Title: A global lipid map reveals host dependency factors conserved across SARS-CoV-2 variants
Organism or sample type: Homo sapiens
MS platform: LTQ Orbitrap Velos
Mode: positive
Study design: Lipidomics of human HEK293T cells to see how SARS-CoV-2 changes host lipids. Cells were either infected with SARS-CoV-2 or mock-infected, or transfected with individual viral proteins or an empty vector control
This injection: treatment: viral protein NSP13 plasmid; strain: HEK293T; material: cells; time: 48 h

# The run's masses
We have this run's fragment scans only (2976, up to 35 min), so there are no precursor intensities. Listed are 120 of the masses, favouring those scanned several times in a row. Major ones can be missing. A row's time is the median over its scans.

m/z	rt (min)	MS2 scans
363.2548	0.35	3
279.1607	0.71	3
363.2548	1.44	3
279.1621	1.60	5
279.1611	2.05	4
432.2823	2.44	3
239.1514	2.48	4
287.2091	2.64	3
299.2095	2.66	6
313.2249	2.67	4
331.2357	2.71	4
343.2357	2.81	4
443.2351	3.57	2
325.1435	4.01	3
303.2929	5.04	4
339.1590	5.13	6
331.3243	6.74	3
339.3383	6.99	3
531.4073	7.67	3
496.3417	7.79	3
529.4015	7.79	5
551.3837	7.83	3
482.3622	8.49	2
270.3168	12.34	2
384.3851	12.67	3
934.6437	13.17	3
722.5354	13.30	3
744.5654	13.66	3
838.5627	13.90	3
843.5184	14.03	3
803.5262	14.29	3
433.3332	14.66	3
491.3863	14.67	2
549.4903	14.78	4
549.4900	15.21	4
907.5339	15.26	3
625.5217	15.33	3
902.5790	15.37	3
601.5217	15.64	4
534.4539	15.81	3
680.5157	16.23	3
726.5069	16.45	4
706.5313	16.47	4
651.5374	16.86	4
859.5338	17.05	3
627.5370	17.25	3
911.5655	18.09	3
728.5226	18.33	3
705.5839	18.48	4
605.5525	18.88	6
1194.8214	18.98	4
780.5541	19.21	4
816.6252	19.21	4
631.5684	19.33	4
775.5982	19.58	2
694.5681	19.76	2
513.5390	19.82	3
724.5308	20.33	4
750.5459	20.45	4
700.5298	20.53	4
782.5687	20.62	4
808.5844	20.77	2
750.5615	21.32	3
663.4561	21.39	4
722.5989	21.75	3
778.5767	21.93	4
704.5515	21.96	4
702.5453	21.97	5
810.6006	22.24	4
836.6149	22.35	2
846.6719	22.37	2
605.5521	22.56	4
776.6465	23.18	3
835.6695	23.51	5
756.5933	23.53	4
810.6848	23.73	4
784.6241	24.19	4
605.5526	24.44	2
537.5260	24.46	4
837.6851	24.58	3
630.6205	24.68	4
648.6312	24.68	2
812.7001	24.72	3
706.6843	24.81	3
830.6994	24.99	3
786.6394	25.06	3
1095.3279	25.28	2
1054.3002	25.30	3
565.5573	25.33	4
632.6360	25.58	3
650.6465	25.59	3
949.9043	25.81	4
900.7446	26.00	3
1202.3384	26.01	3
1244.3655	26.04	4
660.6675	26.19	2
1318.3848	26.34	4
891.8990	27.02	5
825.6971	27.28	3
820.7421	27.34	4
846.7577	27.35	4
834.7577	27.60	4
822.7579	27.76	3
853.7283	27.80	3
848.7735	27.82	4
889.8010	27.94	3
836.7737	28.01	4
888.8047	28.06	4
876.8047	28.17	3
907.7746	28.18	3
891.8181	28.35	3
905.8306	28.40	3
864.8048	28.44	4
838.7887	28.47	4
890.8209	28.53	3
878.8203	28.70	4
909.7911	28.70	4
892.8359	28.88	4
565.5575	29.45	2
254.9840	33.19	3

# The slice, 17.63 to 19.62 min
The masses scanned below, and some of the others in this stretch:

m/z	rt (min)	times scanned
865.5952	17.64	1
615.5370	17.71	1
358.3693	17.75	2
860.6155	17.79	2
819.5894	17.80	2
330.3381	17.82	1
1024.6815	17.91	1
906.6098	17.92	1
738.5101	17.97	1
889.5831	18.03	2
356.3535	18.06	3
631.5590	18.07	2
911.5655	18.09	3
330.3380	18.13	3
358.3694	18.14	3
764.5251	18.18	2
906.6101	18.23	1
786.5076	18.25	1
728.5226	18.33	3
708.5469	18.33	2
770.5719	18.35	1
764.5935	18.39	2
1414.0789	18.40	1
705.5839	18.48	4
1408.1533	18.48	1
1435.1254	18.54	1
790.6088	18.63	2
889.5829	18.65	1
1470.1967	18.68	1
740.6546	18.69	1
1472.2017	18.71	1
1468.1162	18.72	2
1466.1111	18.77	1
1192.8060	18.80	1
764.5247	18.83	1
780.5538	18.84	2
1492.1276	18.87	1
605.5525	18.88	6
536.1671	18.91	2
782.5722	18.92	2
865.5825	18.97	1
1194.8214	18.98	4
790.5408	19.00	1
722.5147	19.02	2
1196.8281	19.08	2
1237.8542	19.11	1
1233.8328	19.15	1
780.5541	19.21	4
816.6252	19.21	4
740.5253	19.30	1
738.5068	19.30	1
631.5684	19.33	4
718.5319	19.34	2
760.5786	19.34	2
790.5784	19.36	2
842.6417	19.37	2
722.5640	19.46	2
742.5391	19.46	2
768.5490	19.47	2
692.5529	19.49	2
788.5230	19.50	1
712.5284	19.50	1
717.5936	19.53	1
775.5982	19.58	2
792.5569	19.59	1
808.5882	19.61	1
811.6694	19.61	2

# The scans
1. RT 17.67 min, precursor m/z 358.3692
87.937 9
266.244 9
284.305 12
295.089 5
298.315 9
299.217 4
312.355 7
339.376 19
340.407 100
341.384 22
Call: The ion is C22H48NO2+.

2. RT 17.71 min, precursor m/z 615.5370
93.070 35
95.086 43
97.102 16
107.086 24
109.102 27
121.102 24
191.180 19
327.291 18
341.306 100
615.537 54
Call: Best ion formula, uncertain: C40H71O4+. Confidence 0.87.
Peaks:
  m/z 93.070 C7H9+
  m/z 95.086 C7H11+
  m/z 97.102 C7H13+
  m/z 107.086 C8H11+
  m/z 109.102 C8H13+
  m/z 121.102 C9H13+
  m/z 191.180 C14H23+
  m/z 327.291 C20H39O3+
  m/z 341.306 C21H41O3+
  m/z 615.537 C40H71O4+ precursor

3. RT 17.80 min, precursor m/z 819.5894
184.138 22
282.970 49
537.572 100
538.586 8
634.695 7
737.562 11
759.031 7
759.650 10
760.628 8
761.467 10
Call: Likely the lipid PS 37:2 (C43H80NO10P, [M+NH4]+). Another ion of the same compound would help confirm this. Confidence 0.82.
Peaks:
  m/z 537.572 C35H73N2O+

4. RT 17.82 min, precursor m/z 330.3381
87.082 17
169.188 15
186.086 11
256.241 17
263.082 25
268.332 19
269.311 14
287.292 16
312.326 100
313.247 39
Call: The ion is C20H44NO2+.

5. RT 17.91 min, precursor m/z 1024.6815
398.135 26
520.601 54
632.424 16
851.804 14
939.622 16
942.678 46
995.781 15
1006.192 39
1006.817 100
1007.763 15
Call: Best ion formula, uncertain: C52H98NO18+. This scan alone may not settle the call.

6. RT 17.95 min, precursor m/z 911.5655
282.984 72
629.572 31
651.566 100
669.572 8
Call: Likely formula C47H85O13P ([M+Na]+, ion C47H85NaO13P+). This scan alone may not settle the call. Confidence 0.75.
Peaks:
  m/z 282.984 C5H9NaO10P+
  m/z 629.572 C38H77O6+

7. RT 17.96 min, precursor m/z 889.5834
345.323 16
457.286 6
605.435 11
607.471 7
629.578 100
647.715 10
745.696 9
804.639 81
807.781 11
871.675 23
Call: Comes out with scan 6, and together they fit one molecule, C47H85O13P, as [M+Na]+ there and [M+H]+ here. The ion is then C47H86O13P+.

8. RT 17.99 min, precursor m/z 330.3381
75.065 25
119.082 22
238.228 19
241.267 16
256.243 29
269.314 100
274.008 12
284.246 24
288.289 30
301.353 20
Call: Best ion formula, uncertain: C20H44NO2+. Some main peaks are unassigned, so the spectrum may be mixed.

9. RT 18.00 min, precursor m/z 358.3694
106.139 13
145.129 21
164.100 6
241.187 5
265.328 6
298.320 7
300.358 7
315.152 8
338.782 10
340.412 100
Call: Best ion formula, uncertain: C22H48NO2+. Some main peaks are unassigned, so the spectrum may be mixed.

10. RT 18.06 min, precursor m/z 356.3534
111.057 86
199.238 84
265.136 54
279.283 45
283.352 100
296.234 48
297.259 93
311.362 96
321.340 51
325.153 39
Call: Best ion formula, uncertain: C22H46NO2+. Some main peaks are unassigned, so the spectrum may be mixed.

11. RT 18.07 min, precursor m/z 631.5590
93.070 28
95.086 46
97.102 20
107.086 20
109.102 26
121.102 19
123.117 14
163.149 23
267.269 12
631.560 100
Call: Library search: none. Formula candidates: C43H71N2O+, score 0.10. Small ions: 163.149 C12H19+, 123.117 C9H15+, 121.102 C9H13+, 109.102 C8H13+, 107.086 C8H11+, 97.102 C7H13+, 95.086 C7H11+, 93.070 C7H9+.

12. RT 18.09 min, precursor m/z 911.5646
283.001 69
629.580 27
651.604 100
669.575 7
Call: Likely formula C47H85O13P ([M+Na]+, ion C47H85NaO13P+). This scan alone may not settle the call. Confidence 0.76.

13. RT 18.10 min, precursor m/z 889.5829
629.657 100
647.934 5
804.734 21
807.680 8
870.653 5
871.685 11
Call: Appears at about the same time as scan 6, and the two masses fit one molecule, C47H85O13P, as [M+Na]+ there and [M+H]+ here. That would make the ion C47H86O13P+.

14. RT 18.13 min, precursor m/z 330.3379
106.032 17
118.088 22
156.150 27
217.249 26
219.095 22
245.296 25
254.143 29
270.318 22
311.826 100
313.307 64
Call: The ion is C20H44NO2+. Some main peaks are unassigned, so the spectrum may be mixed.

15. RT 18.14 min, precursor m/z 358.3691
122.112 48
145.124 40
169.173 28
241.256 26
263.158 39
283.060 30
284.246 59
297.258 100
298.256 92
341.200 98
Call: Best ion formula, uncertain: C22H48NO2+.

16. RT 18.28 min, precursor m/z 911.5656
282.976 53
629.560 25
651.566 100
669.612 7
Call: A weak lead: PI 38:3, C47H85O13P, [M+Na]+. This scan alone may not settle the call. Confidence 0.69.

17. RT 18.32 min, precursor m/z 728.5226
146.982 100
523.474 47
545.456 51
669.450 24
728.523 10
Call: Likely formula C38H76NO8P ([M+Na]+, ion C38H76NNaO8P+). Confidence 0.90. Class: Glycerophospholipids.
Peaks:
  m/z 146.982 C2H5NaO4P+
  m/z 523.474 C33H63O4+
  m/z 545.456 C33H62NaO4+
  m/z 669.450 C35H67NaO8P+ loss of C3H9N
  m/z 728.523 C38H76NNaO8P+ precursor

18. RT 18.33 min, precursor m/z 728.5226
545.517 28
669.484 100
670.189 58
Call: Best ion formula, uncertain: C38H76NNaO8P+. Confidence 0.67. Class: Glycerophospholipids.
Peaks:
  m/z 545.517 C33H69O5+
  m/z 669.484 C36H71NaO7P+ loss of C2H5NO

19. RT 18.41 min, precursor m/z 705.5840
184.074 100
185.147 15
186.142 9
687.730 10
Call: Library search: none. Formula candidates: C47H77O4+, score 0.27.

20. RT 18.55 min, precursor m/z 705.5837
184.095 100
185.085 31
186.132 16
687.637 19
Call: Best ion formula, uncertain: C47H77O4+. This scan alone may not settle the call. Some main peaks are unassigned, so the spectrum may be mixed.

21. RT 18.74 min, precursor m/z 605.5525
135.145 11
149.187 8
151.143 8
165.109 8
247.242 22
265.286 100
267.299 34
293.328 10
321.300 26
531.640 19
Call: Best ion formula, uncertain: C39H73O4+. Some main peaks are unassigned, so the spectrum may be mixed.

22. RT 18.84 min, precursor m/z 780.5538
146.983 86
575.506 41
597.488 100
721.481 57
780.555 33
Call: Likely formula C42H80NO8P ([M+Na]+, ion C42H80NNaO8P+). Confidence 0.83. Class: Glycerophospholipids.
Peaks:
  m/z 146.983 C2H5NaO4P+
  m/z 575.506 C37H67O4+
  m/z 721.481 C39H71NaO8P+ loss of C3H9N
  m/z 780.555 C42H80NNaO8P+ precursor

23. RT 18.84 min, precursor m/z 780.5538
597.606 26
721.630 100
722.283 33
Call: The ion is C42H80NNaO8P+. This scan alone may not settle the call. Some main peaks are unassigned, so the spectrum may be mixed.

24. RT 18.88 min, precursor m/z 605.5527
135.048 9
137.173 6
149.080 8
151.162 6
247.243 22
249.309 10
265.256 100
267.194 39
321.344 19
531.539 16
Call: Best ion formula, uncertain: C39H73O4+. Some main peaks are unassigned, so the spectrum may be mixed.

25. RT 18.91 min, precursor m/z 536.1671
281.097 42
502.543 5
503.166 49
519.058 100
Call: Likely siloxane background ion. This scan alone may not settle the call. Confidence 0.93.

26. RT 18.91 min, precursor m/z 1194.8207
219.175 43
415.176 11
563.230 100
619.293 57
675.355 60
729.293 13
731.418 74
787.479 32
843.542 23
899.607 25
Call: Best ion formula, uncertain: C73H112NO12+. Confidence 0.35.
Peaks:
  m/z 219.175 C15H23O+
  m/z 415.176 C23H27O7+
  m/z 675.355 C40H51O9+
  m/z 729.293 C41H45O12+
  m/z 731.418 C44H59O9+
  m/z 787.479 C48H67O9+
  m/z 843.542 C52H75O9+
  m/z 899.607 C56H83O9+

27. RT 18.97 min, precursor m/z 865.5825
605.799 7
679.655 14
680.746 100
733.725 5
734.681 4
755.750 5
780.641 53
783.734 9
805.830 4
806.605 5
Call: Best ion formula, uncertain: C45H86O13P+. Another ion of the same compound would help confirm this. Some main peaks are unassigned, so the spectrum may be mixed.

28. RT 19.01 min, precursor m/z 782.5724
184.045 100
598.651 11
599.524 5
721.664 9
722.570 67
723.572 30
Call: The ion is C44H81NO8P+.

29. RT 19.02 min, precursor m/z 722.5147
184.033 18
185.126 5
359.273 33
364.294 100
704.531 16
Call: Best ion formula, uncertain: C41H73NO7P+. This scan alone may not settle the call.

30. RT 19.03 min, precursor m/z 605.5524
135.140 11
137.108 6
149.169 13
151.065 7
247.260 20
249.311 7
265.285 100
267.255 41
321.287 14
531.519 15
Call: Best ion formula, uncertain: C39H73O4+. This scan alone may not settle the call. Some main peaks are unassigned, so the spectrum may be mixed.

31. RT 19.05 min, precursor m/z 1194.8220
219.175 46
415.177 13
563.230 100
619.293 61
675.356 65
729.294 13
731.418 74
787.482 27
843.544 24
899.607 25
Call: Best ion formula, uncertain: C73H112NO12+. Confidence 0.35.
Peaks:
  m/z 219.175 C15H23O+
  m/z 415.177 C23H27O7+
  m/z 675.356 C40H51O9+
  m/z 729.294 C41H45O12+
  m/z 731.418 C44H59O9+
  m/z 787.482 C48H67O9+
  m/z 843.544 C52H75O9+
  m/z 899.607 C56H83O9+

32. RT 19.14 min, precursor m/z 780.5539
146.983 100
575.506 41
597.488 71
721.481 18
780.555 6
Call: Likely formula C42H80NO8P ([M+Na]+, ion C42H80NNaO8P+). Confidence 0.83.
Peaks:
  m/z 146.983 C2H5NaO4P+
  m/z 575.506 C37H67O4+
  m/z 721.481 C39H71NaO8P+ loss of C3H9N
  m/z 780.555 C42H80NNaO8P+ precursor

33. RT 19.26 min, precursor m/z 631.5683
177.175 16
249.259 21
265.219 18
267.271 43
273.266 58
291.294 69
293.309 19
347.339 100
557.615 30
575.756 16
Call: Best ion formula, uncertain: C41H75O4+. Some main peaks are unassigned, so the spectrum may be mixed.

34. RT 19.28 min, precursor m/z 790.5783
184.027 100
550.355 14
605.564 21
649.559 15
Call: Best ion formula, uncertain: C46H81NO7P+.

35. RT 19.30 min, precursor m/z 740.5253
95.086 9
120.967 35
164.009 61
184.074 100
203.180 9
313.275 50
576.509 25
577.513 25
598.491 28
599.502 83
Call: The ion is C41H75NO8P+.

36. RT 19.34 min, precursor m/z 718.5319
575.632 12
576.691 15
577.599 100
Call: Best ion formula, uncertain: C39H75NO8P+. The selected precursor is its M+2 isotope peak.

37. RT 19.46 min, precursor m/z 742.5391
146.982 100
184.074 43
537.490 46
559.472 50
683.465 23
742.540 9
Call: Likely the lipid PC 31:0 (C39H78NO8P, [M+Na]+). Confidence 0.82.
Peaks:
  m/z 146.982 C2H5NaO4P+
  m/z 537.490 C34H65O4+
  m/z 683.465 C36H69NaO8P+ loss of C3H9N
  m/z 742.540 C39H78NNaO8P+ precursor

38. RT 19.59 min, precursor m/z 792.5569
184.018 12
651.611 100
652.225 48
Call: Best ion formula, uncertain: C45H79NO8P+. Some main peaks are unassigned, so the spectrum may be mixed.

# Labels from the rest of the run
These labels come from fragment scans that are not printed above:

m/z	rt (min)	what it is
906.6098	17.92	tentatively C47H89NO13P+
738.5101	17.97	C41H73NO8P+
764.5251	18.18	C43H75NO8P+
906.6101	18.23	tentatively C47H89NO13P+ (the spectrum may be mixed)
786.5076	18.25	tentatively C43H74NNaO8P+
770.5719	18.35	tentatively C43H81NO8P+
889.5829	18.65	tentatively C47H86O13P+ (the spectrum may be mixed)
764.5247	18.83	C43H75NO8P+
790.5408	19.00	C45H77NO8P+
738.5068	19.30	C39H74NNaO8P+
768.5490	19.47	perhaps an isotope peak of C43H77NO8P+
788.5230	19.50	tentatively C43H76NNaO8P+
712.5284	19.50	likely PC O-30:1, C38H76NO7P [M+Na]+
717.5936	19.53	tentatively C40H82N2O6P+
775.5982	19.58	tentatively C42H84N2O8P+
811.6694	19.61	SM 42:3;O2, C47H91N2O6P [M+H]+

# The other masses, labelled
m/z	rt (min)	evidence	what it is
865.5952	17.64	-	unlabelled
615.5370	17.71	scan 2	tentatively C40H71O4+
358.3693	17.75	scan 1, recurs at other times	probably C22H48NO2+ (perhaps background, or a peak's tail)
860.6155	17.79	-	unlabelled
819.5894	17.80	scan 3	likely PS 37:2, C43H80NO10P [M+NH4]+
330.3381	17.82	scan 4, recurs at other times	probably C20H44NO2+ (perhaps background, or a peak's tail)
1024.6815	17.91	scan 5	tentatively C52H98NO18+
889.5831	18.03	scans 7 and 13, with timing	probably [M+H]+ of the molecule that gives 911.5655 (tentatively PI 38:3)
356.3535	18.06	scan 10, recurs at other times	tentatively C22H46NO2+ (the spectrum may be mixed) (perhaps background, or a peak's tail)
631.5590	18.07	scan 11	unlabelled
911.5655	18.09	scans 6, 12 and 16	tentatively PI 38:3, C47H85O13P [M+Na]+
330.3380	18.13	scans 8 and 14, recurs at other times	tentatively C20H44NO2+ (the spectrum may be mixed) (perhaps background, or a peak's tail)
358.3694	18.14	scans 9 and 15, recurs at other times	tentatively C22H48NO2+ (the spectrum may be mixed) (perhaps background, or a peak's tail)
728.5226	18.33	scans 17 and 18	probably C38H76NO8P [M+Na]+
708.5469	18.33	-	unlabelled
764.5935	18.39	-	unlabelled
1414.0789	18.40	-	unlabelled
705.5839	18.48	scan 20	tentatively C47H77O4+ (the spectrum may be mixed)
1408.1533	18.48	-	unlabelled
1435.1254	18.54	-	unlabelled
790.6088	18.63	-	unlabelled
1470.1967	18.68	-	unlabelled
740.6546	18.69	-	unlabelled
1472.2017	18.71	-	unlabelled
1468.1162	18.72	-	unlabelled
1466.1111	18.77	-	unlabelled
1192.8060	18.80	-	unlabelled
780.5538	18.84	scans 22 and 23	probably C42H80NO8P [M+Na]+
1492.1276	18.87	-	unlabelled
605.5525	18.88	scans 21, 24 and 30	tentatively C39H73O4+ (the spectrum may be mixed)
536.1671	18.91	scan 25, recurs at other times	probably a siloxane background ion (perhaps background, or a peak's tail)
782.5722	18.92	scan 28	probably C44H81NO8P+
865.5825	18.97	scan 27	tentatively C45H86O13P+ (the spectrum may be mixed)
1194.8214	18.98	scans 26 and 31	tentatively C73H112NO12+
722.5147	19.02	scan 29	tentatively C41H73NO7P+
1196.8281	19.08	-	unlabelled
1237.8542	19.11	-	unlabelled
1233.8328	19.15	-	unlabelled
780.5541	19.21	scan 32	probably C42H80NO8P [M+Na]+
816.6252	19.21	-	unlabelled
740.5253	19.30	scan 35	probably C41H75NO8P+
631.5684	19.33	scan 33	tentatively C41H75O4+ (the spectrum may be mixed)
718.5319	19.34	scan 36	perhaps an isotope peak of C39H75NO8P+
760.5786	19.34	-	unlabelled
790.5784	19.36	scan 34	tentatively C46H81NO7P+
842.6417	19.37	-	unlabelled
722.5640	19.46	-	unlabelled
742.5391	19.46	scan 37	likely PC 31:0, C39H78NO8P [M+Na]+
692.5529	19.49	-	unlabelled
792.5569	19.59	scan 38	tentatively C45H79NO8P+ (the spectrum may be mixed)
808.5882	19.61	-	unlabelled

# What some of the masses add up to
- At 18.09 min, 2 masses probably come from one molecule, tentatively PI 38:3 (C47H85O13P): 911.5655 [M+Na]+ and 889.5831 [M+H]+.